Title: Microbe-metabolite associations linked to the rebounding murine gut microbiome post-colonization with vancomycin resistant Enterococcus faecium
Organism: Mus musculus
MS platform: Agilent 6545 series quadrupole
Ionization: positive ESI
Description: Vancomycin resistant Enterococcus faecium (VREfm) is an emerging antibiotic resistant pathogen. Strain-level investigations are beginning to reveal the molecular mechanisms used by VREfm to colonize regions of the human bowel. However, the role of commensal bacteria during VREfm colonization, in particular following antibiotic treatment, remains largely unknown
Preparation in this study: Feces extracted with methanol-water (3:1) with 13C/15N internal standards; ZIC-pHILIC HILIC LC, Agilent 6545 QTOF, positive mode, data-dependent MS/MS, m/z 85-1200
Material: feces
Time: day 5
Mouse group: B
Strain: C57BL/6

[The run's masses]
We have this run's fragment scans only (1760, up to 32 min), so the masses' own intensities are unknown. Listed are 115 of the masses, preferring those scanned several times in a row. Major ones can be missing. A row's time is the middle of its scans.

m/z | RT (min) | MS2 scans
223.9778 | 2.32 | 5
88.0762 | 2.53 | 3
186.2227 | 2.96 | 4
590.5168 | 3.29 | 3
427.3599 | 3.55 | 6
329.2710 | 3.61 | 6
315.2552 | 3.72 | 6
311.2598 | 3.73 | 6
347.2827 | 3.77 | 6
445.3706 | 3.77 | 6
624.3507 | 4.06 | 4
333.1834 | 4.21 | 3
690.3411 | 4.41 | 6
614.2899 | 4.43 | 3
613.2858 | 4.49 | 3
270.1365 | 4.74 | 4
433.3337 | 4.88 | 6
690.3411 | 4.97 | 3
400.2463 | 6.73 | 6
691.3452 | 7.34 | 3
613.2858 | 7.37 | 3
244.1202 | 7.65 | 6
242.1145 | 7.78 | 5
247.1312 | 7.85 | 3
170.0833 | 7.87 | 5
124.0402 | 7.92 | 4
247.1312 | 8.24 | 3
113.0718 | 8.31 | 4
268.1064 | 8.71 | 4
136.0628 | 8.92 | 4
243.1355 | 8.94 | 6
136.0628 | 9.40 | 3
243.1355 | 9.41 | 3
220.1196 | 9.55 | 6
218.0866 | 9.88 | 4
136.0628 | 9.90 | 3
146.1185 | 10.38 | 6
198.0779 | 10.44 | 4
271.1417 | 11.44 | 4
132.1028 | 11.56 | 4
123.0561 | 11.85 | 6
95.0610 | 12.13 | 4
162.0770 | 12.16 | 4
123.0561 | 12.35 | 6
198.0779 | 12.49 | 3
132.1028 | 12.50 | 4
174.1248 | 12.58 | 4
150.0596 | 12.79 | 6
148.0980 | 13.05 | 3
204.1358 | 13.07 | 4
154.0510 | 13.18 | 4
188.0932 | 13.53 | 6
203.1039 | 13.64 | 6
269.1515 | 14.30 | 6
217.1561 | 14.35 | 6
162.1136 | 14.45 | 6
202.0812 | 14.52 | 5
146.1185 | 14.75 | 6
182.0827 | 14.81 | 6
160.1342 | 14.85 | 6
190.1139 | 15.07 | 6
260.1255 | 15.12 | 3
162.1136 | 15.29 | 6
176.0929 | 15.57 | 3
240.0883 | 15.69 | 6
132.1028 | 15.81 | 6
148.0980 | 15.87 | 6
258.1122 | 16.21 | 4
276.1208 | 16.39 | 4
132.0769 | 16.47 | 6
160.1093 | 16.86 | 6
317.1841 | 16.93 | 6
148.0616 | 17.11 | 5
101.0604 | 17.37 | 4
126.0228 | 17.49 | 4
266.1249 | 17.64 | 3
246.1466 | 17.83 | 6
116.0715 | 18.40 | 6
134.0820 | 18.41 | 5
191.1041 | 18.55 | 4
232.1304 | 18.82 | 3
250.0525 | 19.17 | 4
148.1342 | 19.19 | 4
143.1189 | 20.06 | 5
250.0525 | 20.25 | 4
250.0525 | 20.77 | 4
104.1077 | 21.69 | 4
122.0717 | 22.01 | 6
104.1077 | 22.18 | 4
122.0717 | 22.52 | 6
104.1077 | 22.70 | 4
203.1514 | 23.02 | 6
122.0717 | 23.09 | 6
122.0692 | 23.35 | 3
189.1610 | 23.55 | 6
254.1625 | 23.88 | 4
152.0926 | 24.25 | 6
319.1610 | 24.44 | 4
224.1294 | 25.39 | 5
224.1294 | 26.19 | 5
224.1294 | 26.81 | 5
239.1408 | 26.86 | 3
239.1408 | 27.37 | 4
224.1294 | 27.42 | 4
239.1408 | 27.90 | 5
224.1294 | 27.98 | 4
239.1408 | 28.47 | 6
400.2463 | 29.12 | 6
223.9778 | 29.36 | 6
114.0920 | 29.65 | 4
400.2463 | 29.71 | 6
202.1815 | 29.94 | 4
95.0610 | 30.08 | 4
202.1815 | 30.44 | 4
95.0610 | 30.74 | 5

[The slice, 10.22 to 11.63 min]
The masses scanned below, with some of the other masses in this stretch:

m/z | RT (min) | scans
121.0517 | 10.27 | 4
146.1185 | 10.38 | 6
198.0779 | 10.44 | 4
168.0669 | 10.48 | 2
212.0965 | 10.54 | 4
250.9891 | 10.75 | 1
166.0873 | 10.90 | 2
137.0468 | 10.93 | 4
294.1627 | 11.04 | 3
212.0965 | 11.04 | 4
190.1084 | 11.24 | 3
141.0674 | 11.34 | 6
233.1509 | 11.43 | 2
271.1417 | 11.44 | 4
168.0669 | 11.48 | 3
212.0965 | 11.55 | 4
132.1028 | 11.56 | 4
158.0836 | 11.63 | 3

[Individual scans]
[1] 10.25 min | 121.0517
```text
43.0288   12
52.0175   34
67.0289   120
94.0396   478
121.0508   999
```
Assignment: Likely Purine, c1ncc2nc[nH]c2n1 (C5H4N4, [M+H]+).
Annotated peaks:
- 52.0175 C3H2N+ (C2H3N3 lost)
- 67.0289 C3H3N2+ (C2H2N2 lost)
- 94.0396 C4H4N3+ (HCN lost)
- 121.0508 precursor
Chance of each structure for C5H4N4 [M+H]+:
- Purine, c1ncc2nc[nH]c2n1 (0.86)
- other (0.14)

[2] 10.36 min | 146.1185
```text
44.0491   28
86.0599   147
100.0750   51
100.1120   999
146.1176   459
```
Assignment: Ion formula C7H16NO2+; adduct and structure open.
Annotated peaks:
- 86.0599 C4H8NO+ (C3H8O lost)
- 100.0750 C5H10NO+ (C2H6O lost)
- 100.1120 C6H14N+ (CH2O2 lost)
- 146.1176 precursor

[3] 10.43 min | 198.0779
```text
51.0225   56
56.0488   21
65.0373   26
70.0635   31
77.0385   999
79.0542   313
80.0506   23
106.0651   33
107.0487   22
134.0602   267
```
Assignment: C9H12NO4+; most likely C9H11NO4 as [M+H]+. No structure assigned.
Annotated peaks:
- 51.0225 C4H3+ (C5H9NO4 lost)
- 77.0385 C6H5+ (C3H7NO4 lost)
- 79.0542 C6H7+ (C3H5NO4 lost)
- 134.0602 C8H8NO+ (CH2O2 + H2O lost)
Chance of each structure for C9H11NO4 [M+H]+:
- dopa, NC(Cc1ccc(O)c(O)c1)C(=O)O (0.21)
- other (0.79)

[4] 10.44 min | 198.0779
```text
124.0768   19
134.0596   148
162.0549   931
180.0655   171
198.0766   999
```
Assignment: C9H12NO4+; most likely C9H11NO4 as [M+H]+. No structure assigned.
Annotated peaks:
- 134.0596 C8H8NO+ (CH2O2 + H2O lost)
- 162.0549 C9H8NO2+ (2 H2O lost)
- 180.0655 C9H10NO3+ (H2O lost)
- 198.0766 precursor

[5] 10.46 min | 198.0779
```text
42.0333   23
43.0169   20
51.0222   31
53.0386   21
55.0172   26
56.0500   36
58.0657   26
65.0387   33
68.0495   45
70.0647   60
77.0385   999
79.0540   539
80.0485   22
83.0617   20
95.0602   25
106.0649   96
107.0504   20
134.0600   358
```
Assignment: C9H12NO4+; most likely C9H11NO4 as [M+H]+. No structure assigned.
Annotated peaks:
- 68.0495 C4H6N+ (C5H6O4 lost)
- 70.0647 C4H8N+ (C5H4O4 lost)
- 77.0385 C6H5+ (C3H7NO4 lost)
- 79.0540 C6H7+ (C3H5NO4 lost)
- 106.0649 C7H8N+ (C2H4O4 lost)
- 134.0600 C8H8NO+ (CH2O2 + H2O lost)
Chance of each structure for C9H11NO4 [M+H]+:
- dopa, NC(Cc1ccc(O)c(O)c1)C(=O)O (0.21)
- other (0.79)

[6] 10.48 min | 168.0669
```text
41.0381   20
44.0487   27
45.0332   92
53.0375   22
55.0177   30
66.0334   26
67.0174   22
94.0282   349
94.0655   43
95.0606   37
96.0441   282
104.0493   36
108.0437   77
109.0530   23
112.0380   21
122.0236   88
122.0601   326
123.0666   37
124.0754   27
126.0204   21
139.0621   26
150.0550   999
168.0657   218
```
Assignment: Ion formula C8H10NO3+; adduct and structure open.
Annotated peaks:
- 45.0332 C2H5O+ (C6H5NO2 lost)
- 94.0282 C5H4NO+ (C3H6O2 lost)
- 94.0655 C6H8N+ (C2H2O3 lost)
- 96.0441 C5H6NO+ (C3H4O2 lost)
- 108.0437 C6H6NO+ (C2H4O2 lost)
- 122.0236 C6H4NO2+ (C2H6O lost)
- 122.0601 C7H8NO+ (CH2O2 lost)
- 150.0550 C8H8NO2+ (H2O lost)
- 168.0657 precursor

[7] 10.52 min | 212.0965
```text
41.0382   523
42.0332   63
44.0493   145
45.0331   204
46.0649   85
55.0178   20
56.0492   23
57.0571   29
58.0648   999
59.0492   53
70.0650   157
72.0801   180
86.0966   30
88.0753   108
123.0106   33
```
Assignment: Likely C[N+](C)(CCO)CCCS(=O)(=O)[O-] (C7H18NO4S, [M]+).
Annotated peaks:
- 41.0382 C3H5+
- 42.0332 C2H4N+
- 44.0493 C2H6N+ (C5H12O4S lost)
- 45.0331 C2H5O+ (C5H13NO3S lost)
- 46.0649 C2H8N+ (C5H10O4S lost)
- 58.0648 C3H8N+ dimethyliminium
- 59.0492 C3H7O+ (C4H11NO3S lost)
- 70.0650 C4H8N+
- 72.0801 C4H10N+ (C3H8O4S lost)
- 88.0753 C4H10NO+ (C3H8O3S lost)
Chance of each structure for C7H17NO4S [M]+:
- C[N+](C)(CCO)CCCS(=O)(=O)[O-] (0.81)
- other (0.19)

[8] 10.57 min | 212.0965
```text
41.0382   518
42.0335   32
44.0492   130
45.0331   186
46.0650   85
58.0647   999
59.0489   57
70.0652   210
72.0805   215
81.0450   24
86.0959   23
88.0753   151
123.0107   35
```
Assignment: Likely C[N+](C)(CCO)CCCS(=O)(=O)[O-] (C7H18NO4S, [M]+).
Annotated peaks:
- 41.0382 C3H5+
- 44.0492 C2H6N+ (C5H12O4S lost)
- 45.0331 C2H5O+ (C5H13NO3S lost)
- 46.0650 C2H8N+ (C5H10O4S lost)
- 58.0647 C3H8N+ dimethyliminium
- 59.0489 C3H7O+ (C4H11NO3S lost)
- 70.0652 C4H8N+
- 72.0805 C4H10N+ (C3H8O4S lost)
- 88.0753 C4H10NO+ (C3H8O3S lost)
Chance of each structure for C7H17NO4S [M]+:
- C[N+](C)(CCO)CCCS(=O)(=O)[O-] (0.81)
- other (0.19)

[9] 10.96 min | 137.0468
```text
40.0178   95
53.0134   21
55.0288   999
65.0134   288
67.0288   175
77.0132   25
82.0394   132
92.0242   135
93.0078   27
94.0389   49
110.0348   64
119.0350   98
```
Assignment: [M+H]+ of Hypoxanthine (C5H4N4O); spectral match. Oc1ncnc2[nH]cnc12.
Annotated peaks:
- 40.0178 C2H2N+ (C3H3N3O lost)
- 53.0134 C2HN2+ (C3H4N2O lost)
- 55.0288 C2H3N2+ (C3H2N2O lost)
- 65.0134 C3HN2+ (C2H4N2O lost)
- 67.0288 C3H3N2+ (C2H2N2O lost)
- 77.0132 C4HN2+ (CH4N2O lost)
- 82.0394 C3H4N3+ (C2HNO lost)
- 92.0242 C4H2N3+ (CH3NO lost)
- 93.0078 C4HN2O+ (CH4N2 lost)
- 94.0389 C4H4N3+ (HNCO lost)
- 110.0348 C4H4N3O+ (HCN lost)
- 119.0350 C5H3N4+ (H2O lost)

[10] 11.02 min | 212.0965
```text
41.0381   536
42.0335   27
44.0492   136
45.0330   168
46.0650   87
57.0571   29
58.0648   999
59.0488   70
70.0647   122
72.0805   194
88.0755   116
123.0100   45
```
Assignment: Likely C[N+](C)(CCO)CCCS(=O)(=O)[O-] (C7H18NO4S, [M]+).
Annotated peaks:
- 41.0381 C3H5+
- 44.0492 C2H6N+ (C5H12O4S lost)
- 45.0330 C2H5O+ (C5H13NO3S lost)
- 46.0650 C2H8N+ (C5H10O4S lost)
- 58.0648 C3H8N+ dimethyliminium
- 59.0488 C3H7O+ (C4H11NO3S lost)
- 70.0647 C4H8N+
- 72.0805 C4H10N+ (C3H8O4S lost)
- 88.0755 C4H10NO+ (C3H8O3S lost)
- 123.0100 C3H7O3S+ (C4H11NO lost)
Chance of each structure for C7H17NO4S [M]+:
- C[N+](C)(CCO)CCCS(=O)(=O)[O-] (0.81)
- other (0.19)

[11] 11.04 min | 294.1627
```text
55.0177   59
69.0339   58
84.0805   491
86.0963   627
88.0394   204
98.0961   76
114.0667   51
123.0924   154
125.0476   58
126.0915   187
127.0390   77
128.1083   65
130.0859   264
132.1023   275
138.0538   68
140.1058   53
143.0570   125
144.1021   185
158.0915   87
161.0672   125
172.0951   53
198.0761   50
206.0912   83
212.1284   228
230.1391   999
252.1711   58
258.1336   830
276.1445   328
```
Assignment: Low-mass fragments fit 126.0915 C7H12NO+, 98.0961 C6H12N+, 88.0394 C3H6NO2+, 86.0963 C5H12N+, 84.0805 C5H10N+, 55.0177 C3H3O+. Commonly read as 86.0963 (leucine or isoleucine immonium), 84.0805 (lysine or pipecolate immonium), though other structures fit.

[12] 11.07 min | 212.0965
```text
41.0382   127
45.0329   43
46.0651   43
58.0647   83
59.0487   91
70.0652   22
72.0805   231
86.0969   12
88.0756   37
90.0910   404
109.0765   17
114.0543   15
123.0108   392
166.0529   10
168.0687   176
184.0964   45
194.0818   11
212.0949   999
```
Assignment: Ion formula C7H18NO4S+; adduct and structure open.
Annotated peaks:
- 41.0382 C3H5+
- 45.0329 C2H5O+ (C5H13NO3S lost)
- 46.0651 C2H8N+ (C5H10O4S lost)
- 58.0647 C3H8N+ (C4H10O4S lost)
- 59.0487 C3H7O+ (C4H11NO3S lost)
- 70.0652 C4H8N+
- 72.0805 C4H10N+ (C3H8O4S lost)
- 88.0756 C4H10NO+ (C3H8O3S lost)
- 90.0910 C4H12NO+ (C3H6O3S lost)
- 123.0108 C3H7O3S+ (C4H11NO lost)
- 168.0687 C5H14NO3S+ (C2H4O lost)
- 212.0949 precursor

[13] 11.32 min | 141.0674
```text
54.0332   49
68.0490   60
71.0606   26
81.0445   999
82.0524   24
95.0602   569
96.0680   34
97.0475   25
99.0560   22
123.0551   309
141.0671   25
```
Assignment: Likely imidazole propionate, O=C(O)CCc1c[nH]cn1 (C6H8N2O2, [M+H]+).
Annotated peaks:
- 54.0332 C3H4N+ (C3H5NO2 lost)
- 68.0490 C4H6N+ (C2H3NO2 lost)
- 81.0445 C4H5N2+ (C2H4O2 lost)
- 95.0602 C5H7N2+ (CH2O2 lost)
- 123.0551 C6H7N2O+ (H2O lost)
- 141.0671 precursor
Chance of each structure for C6H8N2O2 [M+H]+:
- imidazole propionate, O=C(O)CCc1c[nH]cn1 (0.71)
- other (0.29)

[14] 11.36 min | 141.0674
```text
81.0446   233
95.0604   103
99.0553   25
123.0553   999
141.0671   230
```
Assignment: Tentatively imidazole propionate, O=C(O)CCc1c[nH]cn1 (C6H8N2O2, [M+H]+). Class: Azoles.
Annotated peaks:
- 81.0446 C4H5N2+ (C2H4O2 lost)
- 95.0604 C5H7N2+ (CH2O2 lost)
- 123.0553 C6H7N2O+ (H2O lost)
- 141.0671 precursor
Chance of each structure for C6H8N2O2 [M+H]+:
- imidazole propionate, O=C(O)CCc1c[nH]cn1 (0.53)
- 2-(1,2-dihydropyrazin-2-yl)acetic acid, O=C(O)CC1C=NC=CN1 (0.05)
- other (0.42)

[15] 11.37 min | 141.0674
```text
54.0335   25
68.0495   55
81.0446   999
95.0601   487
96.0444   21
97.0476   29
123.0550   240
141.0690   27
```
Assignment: Likely imidazole propionate, O=C(O)CCc1c[nH]cn1 (C6H8N2O2, [M+H]+).
Annotated peaks:
- 68.0495 C4H6N+ (C2H3NO2 lost)
- 81.0446 C4H5N2+ (C2H4O2 lost)
- 95.0601 C5H7N2+ (CH2O2 lost)
- 123.0550 C6H7N2O+ (H2O lost)
Chance of each structure for C6H8N2O2 [M+H]+:
- imidazole propionate, O=C(O)CCc1c[nH]cn1 (0.71)
- other (0.29)

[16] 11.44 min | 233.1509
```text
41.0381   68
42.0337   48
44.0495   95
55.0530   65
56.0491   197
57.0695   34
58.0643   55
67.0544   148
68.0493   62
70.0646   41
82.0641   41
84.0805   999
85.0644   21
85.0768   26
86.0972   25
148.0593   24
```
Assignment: C10H21N2O4+; most likely C10H20N2O4 as [M+H]+. No structure assigned.
Annotated peaks:
- 41.0381 C3H5+ (C7H16N2O4 lost)
- 42.0337 C2H4N+ (C8H17NO4 lost)
- 44.0495 C2H6N+ (C8H15NO4 lost)
- 56.0491 C3H6N+ (C7H15NO4 lost)
- 58.0643 C3H8N+ (C7H13NO4 lost)
- 67.0544 C5H7+ (C5H14N2O4 lost)
- 68.0493 C4H6N+ (C6H15NO4 lost)
- 70.0646 C4H8N+ (C6H13NO4 lost)
- 82.0641 C5H8N+ (C5H13NO4 lost)
- 84.0805 C5H10N+ (C5H11NO4 lost)

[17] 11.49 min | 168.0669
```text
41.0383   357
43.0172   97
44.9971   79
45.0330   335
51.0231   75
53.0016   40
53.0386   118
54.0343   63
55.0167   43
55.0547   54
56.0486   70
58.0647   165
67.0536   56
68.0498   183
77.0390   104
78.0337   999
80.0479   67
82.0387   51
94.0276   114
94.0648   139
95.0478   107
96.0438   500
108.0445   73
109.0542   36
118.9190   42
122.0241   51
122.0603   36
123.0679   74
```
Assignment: Ion formula C8H10NO3+; adduct and structure open.
Annotated peaks:
- 41.0383 C3H5+ (C5H5NO3 lost)
- 43.0172 C2H3O+ (C6H7NO2 lost)
- 44.9971 CHO2+ (C7H9NO lost)
- 45.0330 C2H5O+ (C6H5NO2 lost)
- 51.0231 C4H3+ (C4H7NO3 lost)
- 53.0016 C3HO+ (C5H9NO2 lost)
- 53.0386 C4H5+ (C4H5NO3 lost)
- 54.0343 C3H4N+ (C5H6O3 lost)
- 55.0167 C3H3O+ (C5H7NO2 lost)
- 55.0547 C4H7+ (C4H3NO3 lost)
- 56.0486 C3H6N+ (C5H4O3 lost)
- 67.0536 C5H7+ (C3H3NO3 lost)
- 68.0498 C4H6N+ (C4H4O3 lost)
- 77.0390 C6H5+ (C2H5NO3 lost)
- 78.0337 C5H4N+ (C3H6O3 lost)
- 94.0648 C6H8N+ (C2H2O3 lost)
- 96.0438 C5H6NO+ (C3H4O2 lost)
- 108.0445 C6H6NO+ (C2H4O2 lost)
- 122.0241 C6H4NO2+ (C2H6O lost)

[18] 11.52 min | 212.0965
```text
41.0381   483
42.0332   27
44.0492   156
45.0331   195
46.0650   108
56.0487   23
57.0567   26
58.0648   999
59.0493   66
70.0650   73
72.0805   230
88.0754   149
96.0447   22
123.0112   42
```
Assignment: Likely C[N+](C)(CCO)CCCS(=O)(=O)[O-] (C7H18NO4S, [M]+). Class: Organic sulfonic acids and derivatives.
Annotated peaks:
- 41.0381 C3H5+
- 44.0492 C2H6N+ (C5H12O4S lost)
- 45.0331 C2H5O+ (C5H13NO3S lost)
- 46.0650 C2H8N+ (C5H10O4S lost)
- 58.0648 C3H8N+ dimethyliminium
- 59.0493 C3H7O+ (C4H11NO3S lost)
- 70.0650 C4H8N+
- 72.0805 C4H10N+ (C3H8O4S lost)
- 88.0754 C4H10NO+ (C3H8O3S lost)
- 123.0112 C3H7O3S+ (C4H11NO lost)
Chance of each structure for C7H17NO4S [M]+:
- C[N+](C)(CCO)CCCS(=O)(=O)[O-] (0.81)
- other (0.19)

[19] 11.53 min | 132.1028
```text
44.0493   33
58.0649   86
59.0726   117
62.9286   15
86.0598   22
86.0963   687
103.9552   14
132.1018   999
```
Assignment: Tentatively Isoleucine, CCC(C)C(N)C(=O)O or a related isomer (C6H13NO2, [M+H]+).
Annotated peaks:
- 44.0493 C2H6N+ (C4H8O2 lost)
- 58.0649 C3H8N+ (C3H6O2 lost)
- 86.0963 C5H12N+ (CH2O2 lost)
- 132.1018 precursor

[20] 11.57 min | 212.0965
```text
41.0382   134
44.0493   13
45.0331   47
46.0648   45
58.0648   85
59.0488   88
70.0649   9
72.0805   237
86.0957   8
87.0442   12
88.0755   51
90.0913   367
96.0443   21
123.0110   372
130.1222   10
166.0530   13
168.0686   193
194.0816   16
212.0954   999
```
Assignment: Ion formula C7H18NO4S+; adduct and structure open. Class: Organic sulfonic acids and derivatives.
Annotated peaks:
- 41.0382 C3H5+
- 45.0331 C2H5O+ (C5H13NO3S lost)
- 46.0648 C2H8N+ (C5H10O4S lost)
- 58.0648 C3H8N+ (C4H10O4S lost)
- 59.0488 C3H7O+ (C4H11NO3S lost)
- 72.0805 C4H10N+ (C3H8O4S lost)
- 88.0755 C4H10NO+ (C3H8O3S lost)
- 90.0913 C4H12NO+ (C3H6O3S lost)
- 96.0443 C5H6NO+
- 123.0110 C3H7O3S+ (C4H11NO lost)
- 168.0686 C5H14NO3S+ (C2H4O lost)
- 212.0954 precursor

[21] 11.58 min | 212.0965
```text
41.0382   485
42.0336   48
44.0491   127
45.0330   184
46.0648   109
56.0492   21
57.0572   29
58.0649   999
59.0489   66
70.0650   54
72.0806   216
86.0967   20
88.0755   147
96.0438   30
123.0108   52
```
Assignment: Likely C[N+](C)(CCO)CCCS(=O)(=O)[O-] (C7H18NO4S, [M]+). Class: Organic sulfonic acids and derivatives.
Annotated peaks:
- 41.0382 C3H5+
- 42.0336 C2H4N+
- 44.0491 C2H6N+ (C5H12O4S lost)
- 45.0330 C2H5O+ (C5H13NO3S lost)
- 46.0648 C2H8N+ (C5H10O4S lost)
- 58.0649 C3H8N+ dimethyliminium
- 59.0489 C3H7O+ (C4H11NO3S lost)
- 70.0650 C4H8N+
- 72.0806 C4H10N+ (C3H8O4S lost)
- 88.0755 C4H10NO+ (C3H8O3S lost)
- 123.0108 C3H7O3S+ (C4H11NO lost)
Chance of each structure for C7H17NO4S [M]+:
- C[N+](C)(CCO)CCCS(=O)(=O)[O-] (0.81)
- other (0.19)

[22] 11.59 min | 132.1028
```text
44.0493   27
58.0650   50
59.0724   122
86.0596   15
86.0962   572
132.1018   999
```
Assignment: Likely Leucine, CC(C)CC(N)C(=O)O or a close isomer (C6H13NO2, [M+H]+). Class: Carboxylic acids and derivatives.
Annotated peaks:
- 44.0493 C2H6N+ (C4H8O2 lost)
- 58.0650 C3H8N+ (C3H6O2 lost)
- 86.0962 C5H12N+ (CH2O2 lost)
- 132.1018 precursor

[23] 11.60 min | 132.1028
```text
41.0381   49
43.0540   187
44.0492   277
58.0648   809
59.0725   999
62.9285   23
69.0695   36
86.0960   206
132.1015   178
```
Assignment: Tentatively Leucine, CC(C)CC(N)C(=O)O or a related isomer (C6H13NO2, [M+H]+).
Annotated peaks:
- 41.0381 C3H5+ (C3H9NO2 lost)
- 43.0540 C3H7+ (C3H7NO2 lost)
- 44.0492 C2H6N+ (C4H8O2 lost)
- 58.0648 C3H8N+ (C3H6O2 lost)
- 86.0960 C5H12N+ (CH2O2 lost)
- 132.1015 precursor

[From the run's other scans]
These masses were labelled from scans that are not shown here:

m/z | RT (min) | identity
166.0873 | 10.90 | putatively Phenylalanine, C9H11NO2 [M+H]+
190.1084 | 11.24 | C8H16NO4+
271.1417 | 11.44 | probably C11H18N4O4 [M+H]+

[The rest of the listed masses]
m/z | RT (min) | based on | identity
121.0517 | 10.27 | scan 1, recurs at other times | likely Purine, C5H4N4 [M+H]+ (perhaps background, or a peak's tail)
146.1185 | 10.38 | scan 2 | C7H16NO2+
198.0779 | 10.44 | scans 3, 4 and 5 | probably C9H11NO4 [M+H]+
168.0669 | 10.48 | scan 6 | C8H10NO3+
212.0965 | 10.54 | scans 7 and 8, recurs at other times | likely C[N+](C)(CCO)CCCS(=O)(=O)[O-], C7H18NO4S [M]+, usually a lab contaminant (perhaps background, or a peak's tail)
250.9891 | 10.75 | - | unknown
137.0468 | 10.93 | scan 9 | putatively Hypoxanthine, C5H4N4O [M+H]+
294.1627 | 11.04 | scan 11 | unknown
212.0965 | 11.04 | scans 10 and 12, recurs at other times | likely C[N+](C)(CCO)CCCS(=O)(=O)[O-], C7H18NO4S [M]+, usually a lab contaminant (perhaps background, or a peak's tail)
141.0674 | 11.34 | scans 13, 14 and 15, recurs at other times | likely imidazole propionate, C6H8N2O2 [M+H]+ (perhaps background, or a peak's tail)
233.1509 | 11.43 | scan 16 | probably C10H20N2O4 [M+H]+
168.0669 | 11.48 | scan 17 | C8H10NO3+
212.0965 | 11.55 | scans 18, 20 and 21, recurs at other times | likely C[N+](C)(CCO)CCCS(=O)(=O)[O-], C7H18NO4S [M]+, usually a lab contaminant (perhaps background, or a peak's tail)
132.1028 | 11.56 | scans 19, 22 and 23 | likely Leucine or an isomer, C6H13NO2 [M+H]+
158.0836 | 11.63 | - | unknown